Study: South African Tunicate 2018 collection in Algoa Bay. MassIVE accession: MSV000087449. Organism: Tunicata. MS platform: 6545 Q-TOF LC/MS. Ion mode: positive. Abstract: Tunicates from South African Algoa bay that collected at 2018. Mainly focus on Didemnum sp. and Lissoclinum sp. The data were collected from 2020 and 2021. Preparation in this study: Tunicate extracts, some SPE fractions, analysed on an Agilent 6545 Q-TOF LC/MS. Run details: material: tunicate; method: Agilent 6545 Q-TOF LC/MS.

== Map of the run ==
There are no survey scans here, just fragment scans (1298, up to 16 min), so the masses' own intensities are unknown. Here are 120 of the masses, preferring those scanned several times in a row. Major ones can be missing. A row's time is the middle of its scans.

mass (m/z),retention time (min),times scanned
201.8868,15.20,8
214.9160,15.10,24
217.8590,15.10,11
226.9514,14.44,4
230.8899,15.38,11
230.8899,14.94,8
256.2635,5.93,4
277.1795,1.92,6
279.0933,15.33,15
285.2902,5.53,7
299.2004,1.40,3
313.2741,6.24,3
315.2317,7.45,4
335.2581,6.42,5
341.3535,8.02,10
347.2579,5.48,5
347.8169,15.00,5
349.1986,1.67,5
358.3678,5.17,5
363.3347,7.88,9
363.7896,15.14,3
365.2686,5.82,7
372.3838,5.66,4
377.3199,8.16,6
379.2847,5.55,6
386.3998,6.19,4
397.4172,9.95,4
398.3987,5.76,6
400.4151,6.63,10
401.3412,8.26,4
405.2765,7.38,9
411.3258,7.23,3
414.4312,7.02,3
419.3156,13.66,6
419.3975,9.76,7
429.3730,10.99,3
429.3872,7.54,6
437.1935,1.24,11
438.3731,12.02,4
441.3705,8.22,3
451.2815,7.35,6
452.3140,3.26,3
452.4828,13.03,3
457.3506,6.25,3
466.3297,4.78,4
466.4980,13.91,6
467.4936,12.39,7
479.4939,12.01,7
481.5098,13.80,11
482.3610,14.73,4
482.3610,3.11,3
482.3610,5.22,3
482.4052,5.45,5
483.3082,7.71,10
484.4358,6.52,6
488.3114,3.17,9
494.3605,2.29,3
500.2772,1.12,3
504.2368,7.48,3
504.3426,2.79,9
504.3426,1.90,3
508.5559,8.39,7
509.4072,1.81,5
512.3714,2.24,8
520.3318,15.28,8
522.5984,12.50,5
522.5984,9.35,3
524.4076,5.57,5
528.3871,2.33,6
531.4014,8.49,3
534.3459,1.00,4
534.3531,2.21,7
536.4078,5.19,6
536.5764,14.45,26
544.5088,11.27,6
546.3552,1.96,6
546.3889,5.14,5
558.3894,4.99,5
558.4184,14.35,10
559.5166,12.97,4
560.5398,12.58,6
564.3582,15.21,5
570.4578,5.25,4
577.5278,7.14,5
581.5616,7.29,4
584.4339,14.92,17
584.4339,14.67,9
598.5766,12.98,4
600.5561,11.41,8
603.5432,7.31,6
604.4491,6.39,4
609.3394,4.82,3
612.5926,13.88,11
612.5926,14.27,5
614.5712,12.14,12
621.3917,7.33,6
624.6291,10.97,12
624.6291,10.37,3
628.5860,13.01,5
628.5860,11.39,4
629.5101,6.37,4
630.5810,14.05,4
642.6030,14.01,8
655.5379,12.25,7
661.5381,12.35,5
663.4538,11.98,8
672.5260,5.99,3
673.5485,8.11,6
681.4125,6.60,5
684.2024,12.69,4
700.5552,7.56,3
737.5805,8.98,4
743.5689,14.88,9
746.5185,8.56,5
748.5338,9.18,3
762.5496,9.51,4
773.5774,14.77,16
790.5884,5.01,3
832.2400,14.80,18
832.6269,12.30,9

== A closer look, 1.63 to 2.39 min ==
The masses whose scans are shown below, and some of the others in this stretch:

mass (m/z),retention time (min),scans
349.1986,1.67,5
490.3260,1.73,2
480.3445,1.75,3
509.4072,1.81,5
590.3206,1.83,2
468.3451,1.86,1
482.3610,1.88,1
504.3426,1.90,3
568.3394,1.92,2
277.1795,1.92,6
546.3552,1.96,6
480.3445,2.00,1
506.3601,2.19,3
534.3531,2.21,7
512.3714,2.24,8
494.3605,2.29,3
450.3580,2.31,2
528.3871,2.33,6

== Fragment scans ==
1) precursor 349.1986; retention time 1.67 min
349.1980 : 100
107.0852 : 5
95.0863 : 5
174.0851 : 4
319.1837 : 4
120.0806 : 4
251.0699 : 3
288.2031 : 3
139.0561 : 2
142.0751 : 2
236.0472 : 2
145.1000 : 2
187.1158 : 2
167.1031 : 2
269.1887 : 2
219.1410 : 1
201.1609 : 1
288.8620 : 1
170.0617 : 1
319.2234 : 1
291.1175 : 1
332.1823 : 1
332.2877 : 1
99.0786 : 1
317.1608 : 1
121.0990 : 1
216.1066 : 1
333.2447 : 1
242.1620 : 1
Low-mass fragments fit 120.0806 C8H10N+, 107.0852 C8H11+, 95.0863 C7H11+. Commonly read as 120.0806 (phenylalanine immonium), though other structures fit. No confident formula. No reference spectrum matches.

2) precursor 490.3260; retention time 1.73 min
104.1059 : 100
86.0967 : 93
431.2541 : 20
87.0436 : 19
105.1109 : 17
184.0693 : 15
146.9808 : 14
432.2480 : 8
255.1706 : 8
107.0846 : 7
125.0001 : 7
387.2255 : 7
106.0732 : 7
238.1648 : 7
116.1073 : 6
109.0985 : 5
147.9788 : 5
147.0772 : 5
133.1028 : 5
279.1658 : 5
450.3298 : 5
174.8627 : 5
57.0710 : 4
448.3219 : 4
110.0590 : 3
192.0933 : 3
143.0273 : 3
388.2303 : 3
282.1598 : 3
Tentatively the lipid LPC O-15:0 (C23H50NO6P, [M+Na]+). Estimated probability 0.60.
Annotated peaks:
86.0967 C5H12N+
87.0436 C4H7O2+
104.1059 C5H14NO+
107.0846 C8H11+
116.1073 C6H14NO+
146.9808 C2H5NaO4P+
387.2255 C18H37NaO5P+ (loss of C5H13NO)
431.2541 C20H41NaO6P+ (loss of C3H9N)
432.2480 C19H40NNaO6P+ (loss of C4H10)

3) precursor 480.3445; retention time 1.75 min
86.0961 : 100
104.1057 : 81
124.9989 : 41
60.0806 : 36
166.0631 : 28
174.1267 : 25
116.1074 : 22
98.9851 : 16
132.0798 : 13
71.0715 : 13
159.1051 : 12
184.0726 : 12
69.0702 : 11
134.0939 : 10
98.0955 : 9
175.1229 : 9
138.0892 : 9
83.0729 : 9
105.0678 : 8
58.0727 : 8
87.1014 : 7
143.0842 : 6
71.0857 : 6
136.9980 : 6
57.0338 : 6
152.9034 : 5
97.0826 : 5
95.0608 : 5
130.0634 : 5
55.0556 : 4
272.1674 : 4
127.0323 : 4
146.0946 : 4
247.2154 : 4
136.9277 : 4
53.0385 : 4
Ion C24H51NO6P+, likely [M+H]+ of C24H50NO6P; structure open. Estimated probability 0.81. Likely class: Glycerophospholipids.
Annotated peaks:
57.0338 C3H5O+
60.0806 C3H10N+
69.0702 C5H9+
71.0857 C5H11+
86.0961 C5H12N+
98.0955 C6H12N+
98.9851 H4O4P+
116.1074 C6H14NO+
124.9989 C2H6O4P+
132.0798 C9H10N+
159.1051 C11H13N+•
166.0631 C5H13NO3P+
174.1267 C12H16N+
184.0726 C5H15NO4P+

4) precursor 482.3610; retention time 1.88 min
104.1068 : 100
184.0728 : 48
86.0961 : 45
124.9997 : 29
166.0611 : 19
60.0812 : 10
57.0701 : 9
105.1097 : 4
Ion C24H53NO6P+, likely [M+H]+ of C24H52NO6P; structure open. Estimated probability 0.94. Likely class: Glycerophospholipids.
Annotated peaks:
57.0701 C4H9+
60.0812 C3H10N+
86.0961 C5H12N+
104.1068 C5H14NO+
124.9997 C2H6O4P+
184.0728 C5H15NO4P+

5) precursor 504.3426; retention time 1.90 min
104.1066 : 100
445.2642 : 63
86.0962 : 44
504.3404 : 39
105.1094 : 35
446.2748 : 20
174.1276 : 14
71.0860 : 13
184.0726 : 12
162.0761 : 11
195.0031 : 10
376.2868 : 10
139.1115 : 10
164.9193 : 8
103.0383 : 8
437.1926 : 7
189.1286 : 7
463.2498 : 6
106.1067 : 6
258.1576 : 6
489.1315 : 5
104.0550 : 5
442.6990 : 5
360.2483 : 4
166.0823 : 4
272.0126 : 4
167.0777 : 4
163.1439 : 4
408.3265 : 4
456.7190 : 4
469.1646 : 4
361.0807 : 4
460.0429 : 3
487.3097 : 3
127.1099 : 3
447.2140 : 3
Elutes with scan 4, and the two masses fit one molecule, C24H52NO6P, as [M+H]+ there and [M+Na]+ here. Tentatively the lipid LPC O-16:0 (C24H52NO6P, [M+Na]+). Estimated probability 0.58.
Annotated peaks:
71.0860 C5H11+
86.0962 C5H12N+
103.0383 C4H7O3+
104.1066 C5H14NO+
139.1115 C9H15O+
174.1276 C12H16N+
195.0031 C3H9NaO6P+
504.3404 C24H52NNaO6P+ (precursor)

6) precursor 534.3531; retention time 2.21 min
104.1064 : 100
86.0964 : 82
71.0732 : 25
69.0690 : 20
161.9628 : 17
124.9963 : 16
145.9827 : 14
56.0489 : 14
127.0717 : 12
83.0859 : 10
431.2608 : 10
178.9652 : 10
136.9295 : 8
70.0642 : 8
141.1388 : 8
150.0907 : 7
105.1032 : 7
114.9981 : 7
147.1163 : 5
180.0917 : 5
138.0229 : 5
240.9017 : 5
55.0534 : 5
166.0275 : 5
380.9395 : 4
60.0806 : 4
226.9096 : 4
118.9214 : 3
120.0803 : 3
Ion C25H54NNaO7P+, likely [M+Na]+ of C25H54NO7P; structure open. A better scan would help confirm this. Estimated probability 0.92.
Annotated peaks:
55.0534 C4H7+
56.0489 C3H6N+
60.0806 C3H10N+
69.0690 C5H9+
70.0642 C4H8N+
83.0859 C6H11+
86.0964 C5H12N+
104.1064 C5H14NO+
147.1163 C11H15+
150.0907 C9H12NO+

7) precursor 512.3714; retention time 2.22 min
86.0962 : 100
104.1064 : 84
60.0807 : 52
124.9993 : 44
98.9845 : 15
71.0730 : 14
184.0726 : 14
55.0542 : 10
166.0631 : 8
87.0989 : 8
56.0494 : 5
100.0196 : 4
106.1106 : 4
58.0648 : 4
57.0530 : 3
Elutes with scan 6, and the two masses fit one molecule, C25H54NO7P, as [M+Na]+ there and [M+H]+ here. The ion is then C25H55NO7P+.
Annotated peaks:
55.0542 C4H7+
56.0494 C3H6N+
60.0807 C3H10N+
86.0962 C5H12N+
98.9845 H4O4P+
104.1064 C5H14NO+
124.9993 C2H6O4P+
166.0631 C5H13NO3P+
184.0726 C5H15NO4P+
Possible structures for C25H54NO7P [M+H]+ (probability):
1-O-(2-methoxyhexadecyl)-glycerol-3-phosphocholine, CCCCCCCCCCCCCCC(COCC(O)COP(=O)([O-])OCC[N+](C)(C)C)OC (22%)
CCCCCCCCCCCCCCCC(C)(O)OCC(O)COP(=O)([O-])OCC[N+](C)(C)C (4%)
not listed (74%)

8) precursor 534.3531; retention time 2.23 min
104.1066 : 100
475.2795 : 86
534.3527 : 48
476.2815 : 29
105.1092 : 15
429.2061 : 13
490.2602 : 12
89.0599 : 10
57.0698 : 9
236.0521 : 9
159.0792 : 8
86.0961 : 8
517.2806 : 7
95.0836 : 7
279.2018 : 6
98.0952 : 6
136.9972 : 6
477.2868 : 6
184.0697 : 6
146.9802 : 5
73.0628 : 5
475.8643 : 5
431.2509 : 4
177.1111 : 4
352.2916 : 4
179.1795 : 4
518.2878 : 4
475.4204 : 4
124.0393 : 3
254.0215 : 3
Tentative composition C25H54NNaO7P+. Estimated probability 0.58. Likely class: Glycerophospholipids.
Annotated peaks:
57.0698 C4H9+
86.0961 C5H12N+
104.1066 C5H14NO+
136.9972 CH7NaO4P+
431.2509 C20H41NaO6P+ (loss of C5H13NO)
475.2795 C22H45NaO7P+ (loss of C3H9N)
534.3527 C25H54NNaO7P+ (precursor)

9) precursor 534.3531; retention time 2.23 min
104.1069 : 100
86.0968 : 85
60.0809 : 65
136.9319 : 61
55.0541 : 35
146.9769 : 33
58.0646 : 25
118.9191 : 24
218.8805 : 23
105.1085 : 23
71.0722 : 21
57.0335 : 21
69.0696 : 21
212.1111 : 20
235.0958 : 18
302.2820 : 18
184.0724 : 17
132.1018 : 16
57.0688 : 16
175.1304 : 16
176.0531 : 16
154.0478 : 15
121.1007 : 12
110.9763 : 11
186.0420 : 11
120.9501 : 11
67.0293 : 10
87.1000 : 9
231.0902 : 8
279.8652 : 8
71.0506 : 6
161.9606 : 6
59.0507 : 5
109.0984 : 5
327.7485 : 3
Ion C25H54NNaO7P+, likely [M+Na]+ of C25H54NO7P; structure open. A better scan would help confirm this. Estimated probability 0.92.
Annotated peaks:
55.0541 C4H7+
57.0335 C3H5O+
58.0646 C3H8N+
60.0809 C3H10N+
69.0696 C5H9+
86.0968 C5H12N+
104.1069 C5H14NO+
121.1007 C9H13+
132.1018 C6H14NO2+

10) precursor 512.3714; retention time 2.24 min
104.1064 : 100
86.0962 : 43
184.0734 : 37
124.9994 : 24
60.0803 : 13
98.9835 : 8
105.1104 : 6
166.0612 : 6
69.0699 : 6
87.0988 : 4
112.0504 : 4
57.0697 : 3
Appears at about the same time as scan 6, and together they fit one molecule, C25H54NO7P, as [M+Na]+ there and [M+H]+ here. So this ion is probably C25H55NO7P+.
Annotated peaks:
60.0803 C3H10N+
69.0699 C5H9+
86.0962 C5H12N+
98.9835 H4O4P+
104.1064 C5H14NO+
124.9994 C2H6O4P+
184.0734 C5H15NO4P+

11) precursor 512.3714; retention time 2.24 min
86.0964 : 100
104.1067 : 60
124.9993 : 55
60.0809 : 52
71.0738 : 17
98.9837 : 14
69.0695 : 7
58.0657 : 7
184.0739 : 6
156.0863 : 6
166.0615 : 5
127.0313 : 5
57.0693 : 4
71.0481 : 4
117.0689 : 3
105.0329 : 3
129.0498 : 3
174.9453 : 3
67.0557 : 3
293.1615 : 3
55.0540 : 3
Appears at about the same time as scan 6, and the two masses fit one molecule, C25H54NO7P, as [M+Na]+ there and [M+H]+ here. The ion is then C25H55NO7P+.
Annotated peaks:
57.0693 C4H9+
58.0657 C3H8N+
60.0809 C3H10N+
69.0695 C5H9+
86.0964 C5H12N+
98.9837 H4O4P+
104.1067 C5H14NO+
124.9993 C2H6O4P+
184.0739 C5H15NO4P+
Possible structures for C25H54NO7P [M+H]+ (probability):
1-O-(2-methoxyhexadecyl)-glycerol-3-phosphocholine, CCCCCCCCCCCCCCC(COCC(O)COP(=O)([O-])OCC[N+](C)(C)C)OC (22%)
CCCCCCCCCCCCCCCC(C)(O)OCC(O)COP(=O)([O-])OCC[N+](C)(C)C (4%)
not listed (74%)

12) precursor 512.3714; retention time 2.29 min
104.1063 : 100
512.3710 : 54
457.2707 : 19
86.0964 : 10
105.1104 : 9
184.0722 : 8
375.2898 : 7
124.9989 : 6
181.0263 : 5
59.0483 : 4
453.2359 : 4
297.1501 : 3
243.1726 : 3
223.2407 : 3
Elutes with scan 6, and together they fit one molecule, C25H54NO7P, as [M+Na]+ there and [M+H]+ here. Tentatively 1-O-(2-methoxyhexadecyl)-glycerol-3-phosphocholine, CCCCCCCCCCCCCCC(COCC(O)COP(=O)([O-])OCC[N+](C)(C)C)OC or a related isomer (C25H54NO7P, [M+H]+). Estimated probability 0.51. Likely class: Glycerophospholipids.
Annotated peaks:
59.0483 C3H7O+
86.0964 C5H12N+
104.1063 C5H14NO+
124.9989 C2H6O4P+
181.0263 C5H10O5P+
184.0722 C5H15NO4P+
375.2898 C24H39O3+
512.3710 C25H55NO7P+ (precursor)
Possible structures for C25H54NO7P [M+H]+ (probability):
1-O-(2-methoxyhexadecyl)-glycerol-3-phosphocholine, CCCCCCCCCCCCCCC(COCC(O)COP(=O)([O-])OCC[N+](C)(C)C)OC (43%)
not listed (57%)

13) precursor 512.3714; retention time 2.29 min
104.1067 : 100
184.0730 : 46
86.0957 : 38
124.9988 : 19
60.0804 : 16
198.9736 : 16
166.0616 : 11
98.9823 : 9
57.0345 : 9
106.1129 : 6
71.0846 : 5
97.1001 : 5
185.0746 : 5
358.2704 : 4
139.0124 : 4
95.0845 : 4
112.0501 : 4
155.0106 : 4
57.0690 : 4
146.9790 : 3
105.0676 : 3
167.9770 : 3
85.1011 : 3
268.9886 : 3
Elutes with scan 6, and the two masses fit one molecule, C25H54NO7P, as [M+Na]+ there and [M+H]+ here. That would make the ion C25H55NO7P+.
Annotated peaks:
57.0345 C3H5O+
60.0804 C3H10N+
71.0846 C5H11+
86.0957 C5H12N+
104.1067 C5H14NO+
124.9988 C2H6O4P+
166.0616 C9H10O3+•
184.0730 C5H15NO4P+

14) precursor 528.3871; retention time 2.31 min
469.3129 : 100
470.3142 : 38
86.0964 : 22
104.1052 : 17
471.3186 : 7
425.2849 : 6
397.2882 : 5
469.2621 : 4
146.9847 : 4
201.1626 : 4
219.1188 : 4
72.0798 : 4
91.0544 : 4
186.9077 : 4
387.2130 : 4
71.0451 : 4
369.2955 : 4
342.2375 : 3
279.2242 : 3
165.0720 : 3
Precursor loses C3H9N to 469.3129. Low-mass fragments fit 86.0964 C5H12N+. No confident formula. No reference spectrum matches.

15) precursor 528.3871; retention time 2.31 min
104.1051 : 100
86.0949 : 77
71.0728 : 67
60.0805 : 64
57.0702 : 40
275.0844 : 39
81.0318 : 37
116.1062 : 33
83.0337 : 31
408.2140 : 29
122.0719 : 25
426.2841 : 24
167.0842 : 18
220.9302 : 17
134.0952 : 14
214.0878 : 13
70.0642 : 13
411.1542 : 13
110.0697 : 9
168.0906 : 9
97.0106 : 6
Low-mass fragments fit 70.0642 C4H8N+, 60.0805 C3H10N+, 57.0702 C4H9+. No confident formula. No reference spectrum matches.

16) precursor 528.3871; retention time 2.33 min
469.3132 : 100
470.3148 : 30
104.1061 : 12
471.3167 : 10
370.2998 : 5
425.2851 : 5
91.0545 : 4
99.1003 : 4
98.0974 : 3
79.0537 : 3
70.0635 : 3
Precursor loses C3H9N to 469.3132. Low-mass fragments fit 104.1061 C5H14NO+. No confident formula. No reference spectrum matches.

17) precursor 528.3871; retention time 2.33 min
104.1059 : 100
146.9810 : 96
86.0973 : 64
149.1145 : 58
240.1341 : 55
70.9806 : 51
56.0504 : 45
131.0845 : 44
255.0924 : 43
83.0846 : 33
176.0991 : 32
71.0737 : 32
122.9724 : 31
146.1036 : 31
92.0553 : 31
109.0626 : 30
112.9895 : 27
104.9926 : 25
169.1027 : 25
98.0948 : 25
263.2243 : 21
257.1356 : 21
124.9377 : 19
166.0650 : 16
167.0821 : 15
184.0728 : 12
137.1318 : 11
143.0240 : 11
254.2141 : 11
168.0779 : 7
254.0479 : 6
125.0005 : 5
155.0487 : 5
Low-mass fragments fit 137.1318 C10H17+, 86.0973 C5H12N+, 83.0846 C6H11+. No confident formula. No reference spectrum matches.

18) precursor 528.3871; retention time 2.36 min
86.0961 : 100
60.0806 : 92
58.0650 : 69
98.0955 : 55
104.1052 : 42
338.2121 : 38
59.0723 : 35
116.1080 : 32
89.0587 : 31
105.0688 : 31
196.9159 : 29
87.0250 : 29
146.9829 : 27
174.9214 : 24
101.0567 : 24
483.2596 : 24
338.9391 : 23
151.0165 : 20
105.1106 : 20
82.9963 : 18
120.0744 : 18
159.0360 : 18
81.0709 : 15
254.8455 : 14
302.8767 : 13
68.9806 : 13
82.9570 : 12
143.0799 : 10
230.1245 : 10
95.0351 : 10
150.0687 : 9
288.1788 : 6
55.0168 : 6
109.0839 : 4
Low-mass fragments fit 98.0955 C6H12N+, 95.0351 C3H3N4+, 86.0961 C5H12N+, 60.0806 C3H10N+, 58.0650 C3H8N+. Commonly read as 86.0961 (leucine or isoleucine immonium), though other structures fit. No confident formula. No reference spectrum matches.

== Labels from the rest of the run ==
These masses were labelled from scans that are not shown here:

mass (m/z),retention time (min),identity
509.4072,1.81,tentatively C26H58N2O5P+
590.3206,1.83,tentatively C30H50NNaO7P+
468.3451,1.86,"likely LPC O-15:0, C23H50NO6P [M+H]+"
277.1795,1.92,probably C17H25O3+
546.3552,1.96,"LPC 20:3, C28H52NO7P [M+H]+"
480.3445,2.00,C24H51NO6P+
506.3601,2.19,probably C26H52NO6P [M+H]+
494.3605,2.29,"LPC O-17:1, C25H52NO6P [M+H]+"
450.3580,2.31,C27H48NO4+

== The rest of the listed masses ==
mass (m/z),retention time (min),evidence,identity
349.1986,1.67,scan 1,unknown
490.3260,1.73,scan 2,"tentatively LPC O-15:0, C23H50NO6P [M+Na]+"
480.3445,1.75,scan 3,probably C24H50NO6P [M+H]+
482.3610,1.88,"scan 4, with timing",probably [M+H]+ of the molecule that gives 504.3426 (tentatively LPC O-16:0)
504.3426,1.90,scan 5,"tentatively LPC O-16:0, C24H52NO6P [M+Na]+"
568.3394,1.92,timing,probably [M+Na]+ of the molecule that gives 546.3552 (LPC 20:3)
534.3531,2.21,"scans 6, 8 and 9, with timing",probably [M+Na]+ of the molecule that gives 512.3714 (C25H54NO7P)
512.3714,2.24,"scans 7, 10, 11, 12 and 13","tentatively 1-O-(2-methoxyhexadecyl)-glycerol-3-phosphocholine or an isomer, C25H54NO7P [M+H]+"
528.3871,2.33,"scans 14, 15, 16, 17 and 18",unknown

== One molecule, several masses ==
- At 1.90 min, 2 masses probably come from one molecule, tentatively LPC O-16:0 (C24H52NO6P): 504.3426 [M+Na]+ and 482.3610 [M+H]+.
- At 1.96 min, 2 masses probably come from one molecule, LPC 20:3 (C28H52NO7P): 546.3552 [M+H]+ and 568.3394 [M+Na]+.
- At 2.24 min, 2 masses probably come from one molecule, tentatively 1-O-(2-methoxyhexadecyl)-glycerol-3-phosphocholine or an isomer (C25H54NO7P): 512.3714 [M+H]+ and 534.3531 [M+Na]+.